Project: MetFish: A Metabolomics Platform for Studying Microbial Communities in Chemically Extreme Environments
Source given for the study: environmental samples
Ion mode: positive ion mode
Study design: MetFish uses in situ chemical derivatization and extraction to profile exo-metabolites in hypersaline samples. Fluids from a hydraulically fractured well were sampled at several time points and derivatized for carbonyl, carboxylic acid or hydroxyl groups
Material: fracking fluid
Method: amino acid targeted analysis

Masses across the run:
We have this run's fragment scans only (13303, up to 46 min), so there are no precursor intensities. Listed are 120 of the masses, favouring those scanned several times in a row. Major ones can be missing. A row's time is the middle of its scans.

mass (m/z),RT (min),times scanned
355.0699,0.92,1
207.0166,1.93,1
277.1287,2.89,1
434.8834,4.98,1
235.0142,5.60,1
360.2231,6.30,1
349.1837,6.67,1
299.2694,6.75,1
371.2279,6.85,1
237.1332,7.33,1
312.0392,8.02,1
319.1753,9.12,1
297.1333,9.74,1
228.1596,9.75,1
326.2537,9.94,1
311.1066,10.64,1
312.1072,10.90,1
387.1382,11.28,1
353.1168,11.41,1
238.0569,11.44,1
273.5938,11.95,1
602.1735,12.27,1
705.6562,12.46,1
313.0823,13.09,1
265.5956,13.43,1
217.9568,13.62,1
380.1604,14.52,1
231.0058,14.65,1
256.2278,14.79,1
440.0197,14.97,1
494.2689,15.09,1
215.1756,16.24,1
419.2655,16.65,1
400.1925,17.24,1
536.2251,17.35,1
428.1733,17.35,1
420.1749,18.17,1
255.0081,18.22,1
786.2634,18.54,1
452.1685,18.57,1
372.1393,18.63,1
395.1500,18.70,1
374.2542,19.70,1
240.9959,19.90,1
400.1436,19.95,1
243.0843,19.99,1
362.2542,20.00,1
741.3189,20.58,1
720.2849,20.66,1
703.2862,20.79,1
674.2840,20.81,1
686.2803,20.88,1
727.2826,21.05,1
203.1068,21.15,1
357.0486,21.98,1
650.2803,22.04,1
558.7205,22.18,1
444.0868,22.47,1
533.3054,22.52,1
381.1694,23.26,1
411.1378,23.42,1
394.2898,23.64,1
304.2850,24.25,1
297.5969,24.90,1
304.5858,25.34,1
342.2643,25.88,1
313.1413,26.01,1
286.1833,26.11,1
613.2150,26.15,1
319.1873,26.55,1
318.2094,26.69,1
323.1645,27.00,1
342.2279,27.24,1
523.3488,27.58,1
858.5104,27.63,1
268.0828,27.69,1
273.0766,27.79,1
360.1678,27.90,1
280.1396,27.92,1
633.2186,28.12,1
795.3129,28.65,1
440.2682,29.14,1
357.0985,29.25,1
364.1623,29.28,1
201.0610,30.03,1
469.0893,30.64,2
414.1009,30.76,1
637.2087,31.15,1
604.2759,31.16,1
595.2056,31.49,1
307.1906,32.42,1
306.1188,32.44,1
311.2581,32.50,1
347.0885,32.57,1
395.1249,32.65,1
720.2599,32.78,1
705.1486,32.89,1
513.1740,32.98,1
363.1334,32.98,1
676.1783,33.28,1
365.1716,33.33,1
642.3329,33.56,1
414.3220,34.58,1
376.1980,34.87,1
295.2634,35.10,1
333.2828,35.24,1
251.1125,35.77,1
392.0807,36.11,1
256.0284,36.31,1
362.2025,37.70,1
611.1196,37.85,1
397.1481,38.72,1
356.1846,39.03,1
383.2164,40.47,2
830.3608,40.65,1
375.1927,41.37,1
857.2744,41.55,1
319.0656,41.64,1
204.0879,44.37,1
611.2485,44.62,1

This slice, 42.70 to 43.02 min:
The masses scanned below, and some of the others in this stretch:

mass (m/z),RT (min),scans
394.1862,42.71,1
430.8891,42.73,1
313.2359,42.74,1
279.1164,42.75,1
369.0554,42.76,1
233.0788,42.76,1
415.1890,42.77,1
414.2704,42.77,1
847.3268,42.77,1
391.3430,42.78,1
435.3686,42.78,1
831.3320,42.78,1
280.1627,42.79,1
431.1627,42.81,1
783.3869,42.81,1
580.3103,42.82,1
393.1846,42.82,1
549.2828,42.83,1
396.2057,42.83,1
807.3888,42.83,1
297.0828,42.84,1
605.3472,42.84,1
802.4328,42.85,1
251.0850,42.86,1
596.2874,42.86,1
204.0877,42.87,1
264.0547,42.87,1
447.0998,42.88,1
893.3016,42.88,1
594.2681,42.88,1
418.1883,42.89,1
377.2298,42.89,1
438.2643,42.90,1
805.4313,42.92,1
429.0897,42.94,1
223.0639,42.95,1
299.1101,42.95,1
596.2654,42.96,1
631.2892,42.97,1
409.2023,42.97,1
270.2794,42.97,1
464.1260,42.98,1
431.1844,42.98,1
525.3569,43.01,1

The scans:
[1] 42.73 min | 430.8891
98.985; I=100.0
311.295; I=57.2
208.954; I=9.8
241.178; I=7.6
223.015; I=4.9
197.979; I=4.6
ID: Likely inorganic or metal-containing ion.

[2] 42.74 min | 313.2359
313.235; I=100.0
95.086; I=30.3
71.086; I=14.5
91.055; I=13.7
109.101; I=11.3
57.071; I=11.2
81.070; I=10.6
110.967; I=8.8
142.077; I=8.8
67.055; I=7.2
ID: Small ions: 109.101 C8H13+, 95.086 C7H11+, 91.055 C7H7+, 81.070 C6H9+, 71.086 C5H11+, 67.055 C5H7+, 57.071 C4H9+. Commonly read as 91.055 (benzyl or tropylium), though other structures fit.

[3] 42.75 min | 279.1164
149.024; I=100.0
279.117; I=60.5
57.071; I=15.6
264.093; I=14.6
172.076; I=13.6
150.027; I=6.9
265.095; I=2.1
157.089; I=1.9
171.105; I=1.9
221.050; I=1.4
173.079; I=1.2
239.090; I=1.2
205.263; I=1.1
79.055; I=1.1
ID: Ion C14H19N2O2S+, likely [M+H]+ of C14H18N2O2S; structure open.

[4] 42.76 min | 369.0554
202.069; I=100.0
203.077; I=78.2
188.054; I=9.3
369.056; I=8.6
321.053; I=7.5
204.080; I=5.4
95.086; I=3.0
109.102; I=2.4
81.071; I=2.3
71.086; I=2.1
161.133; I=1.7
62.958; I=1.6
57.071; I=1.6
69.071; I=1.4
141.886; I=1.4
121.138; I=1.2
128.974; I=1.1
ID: Ion C19H17N2S3+, likely [M+H]+ of C19H16N2S3; structure open. Likely class: Benzothiazoles.
Fragment ions:
- 188.054 C11H10NS+
- 202.069 C12H12NS+
- 203.077 C12H13NS+•
- 321.053 C18H13N2S2+
- 369.056 precursor

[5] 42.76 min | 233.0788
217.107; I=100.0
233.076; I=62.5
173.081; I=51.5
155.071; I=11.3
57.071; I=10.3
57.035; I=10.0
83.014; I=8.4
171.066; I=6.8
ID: Small ions: 83.014 C4H3O2+, 57.071 C4H9+.

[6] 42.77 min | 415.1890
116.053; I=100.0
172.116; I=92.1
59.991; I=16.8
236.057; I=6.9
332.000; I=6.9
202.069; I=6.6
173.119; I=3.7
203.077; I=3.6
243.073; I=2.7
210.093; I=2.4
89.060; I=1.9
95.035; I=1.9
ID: Ion C18H36N2NaOS3+, likely [M+Na]+ of C18H36N2OS3; structure open. This ion alone may not settle the call.
Fragment ions:
- 59.991 CH2NS+
- 116.053 C5H10NS+
- 172.116 C9H18NS+

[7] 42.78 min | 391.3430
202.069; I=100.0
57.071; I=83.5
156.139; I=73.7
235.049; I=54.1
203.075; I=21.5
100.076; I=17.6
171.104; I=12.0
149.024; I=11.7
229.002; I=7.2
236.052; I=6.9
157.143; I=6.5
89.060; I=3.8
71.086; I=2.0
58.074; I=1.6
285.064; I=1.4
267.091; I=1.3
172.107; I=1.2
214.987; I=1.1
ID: Small ions: 100.076 C5H10NO+, 57.071 C4H9+.

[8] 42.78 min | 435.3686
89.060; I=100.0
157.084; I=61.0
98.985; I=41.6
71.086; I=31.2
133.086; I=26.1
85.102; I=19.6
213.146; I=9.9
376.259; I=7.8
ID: Ion C24H51O6+, likely [M+H]+ of C24H50O6; structure open. Likely class: Organooxygen compounds.
Fragment ions:
- 71.086 C5H11+
- 85.102 C6H13+
Structure candidates for C24H50O6 [M+H]+, most likely first:
- CCCCCCCCCCCCCCOCCOCCOCCOCCOCCO (0.49)
- other (0.51)

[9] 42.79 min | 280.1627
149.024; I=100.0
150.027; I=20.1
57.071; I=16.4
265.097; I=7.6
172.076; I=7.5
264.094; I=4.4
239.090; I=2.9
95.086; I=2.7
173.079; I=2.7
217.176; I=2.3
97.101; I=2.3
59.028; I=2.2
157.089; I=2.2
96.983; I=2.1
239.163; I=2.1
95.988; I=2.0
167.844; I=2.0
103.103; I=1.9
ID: Ion C16H23O4+, likely [M+H]+ of C16H22O4; structure open. Likely class: Benzene and substituted derivatives. What was isolated is the M+1 isotope of that ion.

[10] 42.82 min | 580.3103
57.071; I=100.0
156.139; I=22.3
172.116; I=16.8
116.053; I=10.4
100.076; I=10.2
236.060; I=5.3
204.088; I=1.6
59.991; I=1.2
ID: Small ions: 100.076 C5H10NO+, 57.071 C4H9+.

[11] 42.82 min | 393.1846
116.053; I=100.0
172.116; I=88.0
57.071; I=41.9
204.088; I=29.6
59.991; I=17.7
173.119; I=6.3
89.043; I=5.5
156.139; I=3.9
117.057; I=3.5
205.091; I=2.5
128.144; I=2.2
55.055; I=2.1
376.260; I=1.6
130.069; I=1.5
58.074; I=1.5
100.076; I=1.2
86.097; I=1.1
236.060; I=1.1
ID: Formula candidates: C20H29N2O4S+ 0.50. Small ions: 57.071 C4H9+.

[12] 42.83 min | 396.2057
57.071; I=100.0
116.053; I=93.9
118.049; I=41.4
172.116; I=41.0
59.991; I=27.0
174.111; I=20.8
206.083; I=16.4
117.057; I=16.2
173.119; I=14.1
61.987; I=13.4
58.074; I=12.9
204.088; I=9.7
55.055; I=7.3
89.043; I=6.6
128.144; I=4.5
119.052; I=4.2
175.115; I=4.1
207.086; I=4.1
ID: Small ions: 57.071 C4H9+, 55.055 C4H7+.

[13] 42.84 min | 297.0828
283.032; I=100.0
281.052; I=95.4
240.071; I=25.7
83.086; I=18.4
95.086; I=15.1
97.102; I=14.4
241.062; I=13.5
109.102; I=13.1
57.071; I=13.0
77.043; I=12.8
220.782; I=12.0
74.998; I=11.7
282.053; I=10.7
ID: Small ions: 95.086 C7H11+, 83.086 C6H11+, 57.071 C4H9+.

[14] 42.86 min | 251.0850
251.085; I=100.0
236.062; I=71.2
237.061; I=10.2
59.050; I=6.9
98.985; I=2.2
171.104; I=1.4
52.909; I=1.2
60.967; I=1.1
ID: Dansylamide, CN(C)c1cccc2c(S(N)(=O)=O)cccc12 or a close isomer (C12H14N2O2S, [M+H]+). Likely class: Naphthalenes.
Fragment ions:
- 59.050 C3H7O+
- 236.062 C11H12N2O2S+•
- 251.085 precursor
Structure candidates for C12H14N2O2S [M+H]+, most likely first:
- Dansylamide, CN(C)c1cccc2c(S(N)(=O)=O)cccc12 (0.47)
- other (0.53)

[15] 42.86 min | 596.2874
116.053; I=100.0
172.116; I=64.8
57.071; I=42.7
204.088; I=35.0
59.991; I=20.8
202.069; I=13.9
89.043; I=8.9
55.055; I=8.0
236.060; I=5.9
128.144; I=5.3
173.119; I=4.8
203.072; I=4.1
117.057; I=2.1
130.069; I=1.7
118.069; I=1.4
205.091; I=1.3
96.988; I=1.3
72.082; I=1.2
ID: Formula candidates: C28H47NNaO9S+ 0.45. Small ions: 128.144 C8H18N+, 57.071 C4H9+, 55.055 C4H7+.

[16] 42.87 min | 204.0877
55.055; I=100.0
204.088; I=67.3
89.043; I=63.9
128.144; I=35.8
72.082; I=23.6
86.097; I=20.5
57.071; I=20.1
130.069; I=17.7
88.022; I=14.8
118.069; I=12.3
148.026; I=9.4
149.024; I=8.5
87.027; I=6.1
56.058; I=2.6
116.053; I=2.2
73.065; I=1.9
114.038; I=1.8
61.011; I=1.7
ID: Ion formula C9H18NS2+; adduct and structure open.
Fragment ions:
- 55.055 C4H7+
- 57.071 C4H9+
- 72.082 C4H10N+
- 86.097 C5H12N+
- 87.027 C4H7S+
- 88.022 C3H6NS+
- 89.043 C4H9S+
- 118.069 C5H12NS+
- 128.144 C8H18N+
- 130.069 C6H12NS+
- 148.026 C5H10NS2+
- 204.088 precursor

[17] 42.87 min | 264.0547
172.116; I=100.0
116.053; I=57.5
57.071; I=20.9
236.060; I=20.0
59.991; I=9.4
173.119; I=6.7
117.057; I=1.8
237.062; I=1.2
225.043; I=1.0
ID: Precursor loses CO to 236.060. Small ions: 57.071 C4H9+.

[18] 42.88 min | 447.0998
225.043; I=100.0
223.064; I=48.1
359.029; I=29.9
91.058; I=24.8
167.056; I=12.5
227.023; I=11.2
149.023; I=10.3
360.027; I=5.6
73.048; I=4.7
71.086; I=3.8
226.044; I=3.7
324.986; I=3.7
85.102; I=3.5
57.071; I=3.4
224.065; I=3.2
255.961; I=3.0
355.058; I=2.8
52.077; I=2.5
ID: Likely siloxane background ion.

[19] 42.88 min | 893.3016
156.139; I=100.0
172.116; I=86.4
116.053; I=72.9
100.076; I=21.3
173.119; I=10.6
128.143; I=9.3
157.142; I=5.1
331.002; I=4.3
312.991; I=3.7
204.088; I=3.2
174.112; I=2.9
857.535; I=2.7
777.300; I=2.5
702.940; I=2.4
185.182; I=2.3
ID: Small ions: 128.143 C8H18N+, 100.076 C5H10NO+.

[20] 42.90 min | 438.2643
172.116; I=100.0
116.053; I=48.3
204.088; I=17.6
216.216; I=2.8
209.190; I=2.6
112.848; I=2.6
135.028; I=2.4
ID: Formula candidates: C19H40N3O6S+ 0.22.

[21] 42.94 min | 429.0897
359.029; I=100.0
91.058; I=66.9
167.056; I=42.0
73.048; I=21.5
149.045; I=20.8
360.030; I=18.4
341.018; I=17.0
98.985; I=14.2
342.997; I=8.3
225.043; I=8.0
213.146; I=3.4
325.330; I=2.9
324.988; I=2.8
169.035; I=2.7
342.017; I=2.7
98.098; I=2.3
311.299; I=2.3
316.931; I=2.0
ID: Likely siloxane background ion.

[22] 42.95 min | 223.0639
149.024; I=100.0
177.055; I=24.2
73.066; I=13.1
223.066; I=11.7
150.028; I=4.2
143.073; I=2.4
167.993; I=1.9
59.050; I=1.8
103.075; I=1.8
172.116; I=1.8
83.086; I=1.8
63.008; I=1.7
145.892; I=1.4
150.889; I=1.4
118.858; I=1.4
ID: Reads as calcium adduct ion (CaC10H15O3+).

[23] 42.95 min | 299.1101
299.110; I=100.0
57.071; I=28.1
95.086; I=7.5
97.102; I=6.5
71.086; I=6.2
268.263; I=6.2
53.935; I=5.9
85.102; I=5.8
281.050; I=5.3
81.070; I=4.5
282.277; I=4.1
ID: Best ion formula, uncertain: C12H20NaO7+. The call may need more than this one scan.
Fragment ions:
- 57.071 C4H9+
- 71.086 C5H11+
- 81.070 C6H9+
- 85.102 C6H13+
- 95.086 C7H11+
- 97.102 C7H13+
- 299.110 precursor
Structure candidates for C12H20O7 [M+Na]+, most likely first:
- Triethyl citrate, CCOC(=O)CC(O)(CC(=O)OCC)C(=O)OCC (0.26)
- other (0.74)

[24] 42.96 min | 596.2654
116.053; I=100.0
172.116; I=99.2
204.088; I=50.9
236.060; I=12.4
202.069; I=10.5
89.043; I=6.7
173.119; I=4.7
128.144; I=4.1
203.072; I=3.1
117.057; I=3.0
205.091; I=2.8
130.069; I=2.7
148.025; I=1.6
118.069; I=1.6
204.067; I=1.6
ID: Formula candidates: C31H43NNaO7S+ 0.27.

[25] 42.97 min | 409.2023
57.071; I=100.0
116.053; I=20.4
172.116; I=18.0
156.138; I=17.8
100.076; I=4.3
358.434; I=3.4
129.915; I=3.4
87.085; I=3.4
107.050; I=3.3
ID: Tentatively S-(dibutylcarbamoyldisulfanyl) N,N-dibutylcarbamothioate, CCCCN(CCCC)C(=O)SSSC(=O)N(CCCC)CCCC or a related isomer (C18H36N2O2S3, [M+H]+).
Fragment ions:
- 57.071 C4H9+
- 100.076 C5H10NO+
- 116.053 C5H10NS+
- 156.138 C9H18NO+
- 172.116 C9H18NS+
Structure candidates for C18H36N2O2S3 [M+H]+, most likely first:
- S-(dibutylcarbamoyldisulfanyl) N,N-dibutylcarbamothioate, CCCCN(CCCC)C(=O)SSSC(=O)N(CCCC)CCCC (0.37)
- other (0.63)

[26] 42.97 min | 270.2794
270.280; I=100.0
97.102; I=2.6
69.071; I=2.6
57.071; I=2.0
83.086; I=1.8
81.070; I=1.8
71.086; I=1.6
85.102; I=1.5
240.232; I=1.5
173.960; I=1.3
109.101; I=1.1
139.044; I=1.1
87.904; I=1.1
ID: Ion formula C17H36NO+; adduct and structure open.
Fragment ions:
- 57.071 C4H9+
- 69.071 C5H9+
- 71.086 C5H11+
- 81.070 C6H9+
- 83.086 C6H11+
- 85.102 C6H13+
- 97.102 C7H13+
- 109.101 C8H13+
- 270.280 precursor

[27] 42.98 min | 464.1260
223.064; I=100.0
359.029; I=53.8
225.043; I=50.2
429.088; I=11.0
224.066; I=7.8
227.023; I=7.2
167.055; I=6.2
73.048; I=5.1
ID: Likely siloxane background ion.

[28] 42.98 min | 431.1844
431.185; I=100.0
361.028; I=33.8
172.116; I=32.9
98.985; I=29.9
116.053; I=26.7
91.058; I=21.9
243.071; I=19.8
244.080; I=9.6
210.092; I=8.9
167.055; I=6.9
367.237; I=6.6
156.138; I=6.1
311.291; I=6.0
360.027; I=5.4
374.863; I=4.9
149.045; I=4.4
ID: Best ion formula, uncertain: C18H36N2NaO2S3+. This ion alone may not settle the call.
Fragment ions:
- 91.058 C4H11S+
- 116.053 C5H10NS+
- 156.138 C9H18NO+
- 172.116 C9H18NS+
- 431.185 precursor

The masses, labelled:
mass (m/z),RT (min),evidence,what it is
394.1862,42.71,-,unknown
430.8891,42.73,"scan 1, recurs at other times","probably an inorganic or metal-containing ion (perhaps background, or a peak's tail)"
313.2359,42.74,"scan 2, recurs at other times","unknown (perhaps background, or a peak's tail)"
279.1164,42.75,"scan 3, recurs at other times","probably C14H18N2O2S [M+H]+ (perhaps background, or a peak's tail)"
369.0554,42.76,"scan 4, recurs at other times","probably C19H16N2S3 [M+H]+ (perhaps background, or a peak's tail)"
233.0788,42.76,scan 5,unknown
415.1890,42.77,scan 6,probably C18H36N2OS3 [M+Na]+
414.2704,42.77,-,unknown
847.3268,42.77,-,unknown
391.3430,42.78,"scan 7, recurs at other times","unknown (perhaps background, or a peak's tail)"
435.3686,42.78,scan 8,probably C24H50O6 [M+H]+
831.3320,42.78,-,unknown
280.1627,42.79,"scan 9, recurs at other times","perhaps an isotope peak of C16H23O4+ (perhaps background, or a peak's tail)"
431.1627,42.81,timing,probably [M+K]+ of the molecule that gives 415.1890 (C18H36N2OS3)
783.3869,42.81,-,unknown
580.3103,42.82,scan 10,unknown
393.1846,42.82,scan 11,unknown
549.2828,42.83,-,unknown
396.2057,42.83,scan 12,unknown
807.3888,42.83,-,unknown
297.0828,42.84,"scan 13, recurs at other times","unknown (perhaps background, or a peak's tail)"
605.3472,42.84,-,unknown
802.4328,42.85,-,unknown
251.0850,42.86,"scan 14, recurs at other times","Dansylamide or an isomer, C12H14N2O2S [M+H]+ (perhaps background, or a peak's tail)"
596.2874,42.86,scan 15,unknown
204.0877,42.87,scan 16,C9H18NS2+
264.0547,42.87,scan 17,unknown
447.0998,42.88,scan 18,probably a siloxane background ion
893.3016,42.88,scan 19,unknown
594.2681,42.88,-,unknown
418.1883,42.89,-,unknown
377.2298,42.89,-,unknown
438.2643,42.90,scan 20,unknown
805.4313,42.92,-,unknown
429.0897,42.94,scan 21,probably a siloxane background ion
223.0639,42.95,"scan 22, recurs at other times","probably a calcium adduct ion (perhaps background, or a peak's tail)"
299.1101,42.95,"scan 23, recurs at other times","tentatively C12H20NaO7+ (perhaps background, or a peak's tail)"
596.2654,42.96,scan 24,unknown
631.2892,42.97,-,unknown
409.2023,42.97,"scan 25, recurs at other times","tentatively S-(dibutylcarbamoyldisulfanyl) N,N-dibutylcarbamothioate or an isomer, C18H36N2O2S3 [M+H]+, usually a lab contaminant (perhaps background, or a peak's tail)"
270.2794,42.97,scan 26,C17H36NO+
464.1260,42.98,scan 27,probably a siloxane background ion
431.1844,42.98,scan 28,tentatively C18H36N2NaO2S3+
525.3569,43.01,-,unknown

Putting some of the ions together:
- At 42.77 min, 2 masses probably come from one molecule, C18H36N2OS3: 415.1890 [M+Na]+ and 431.1627 [M+K]+.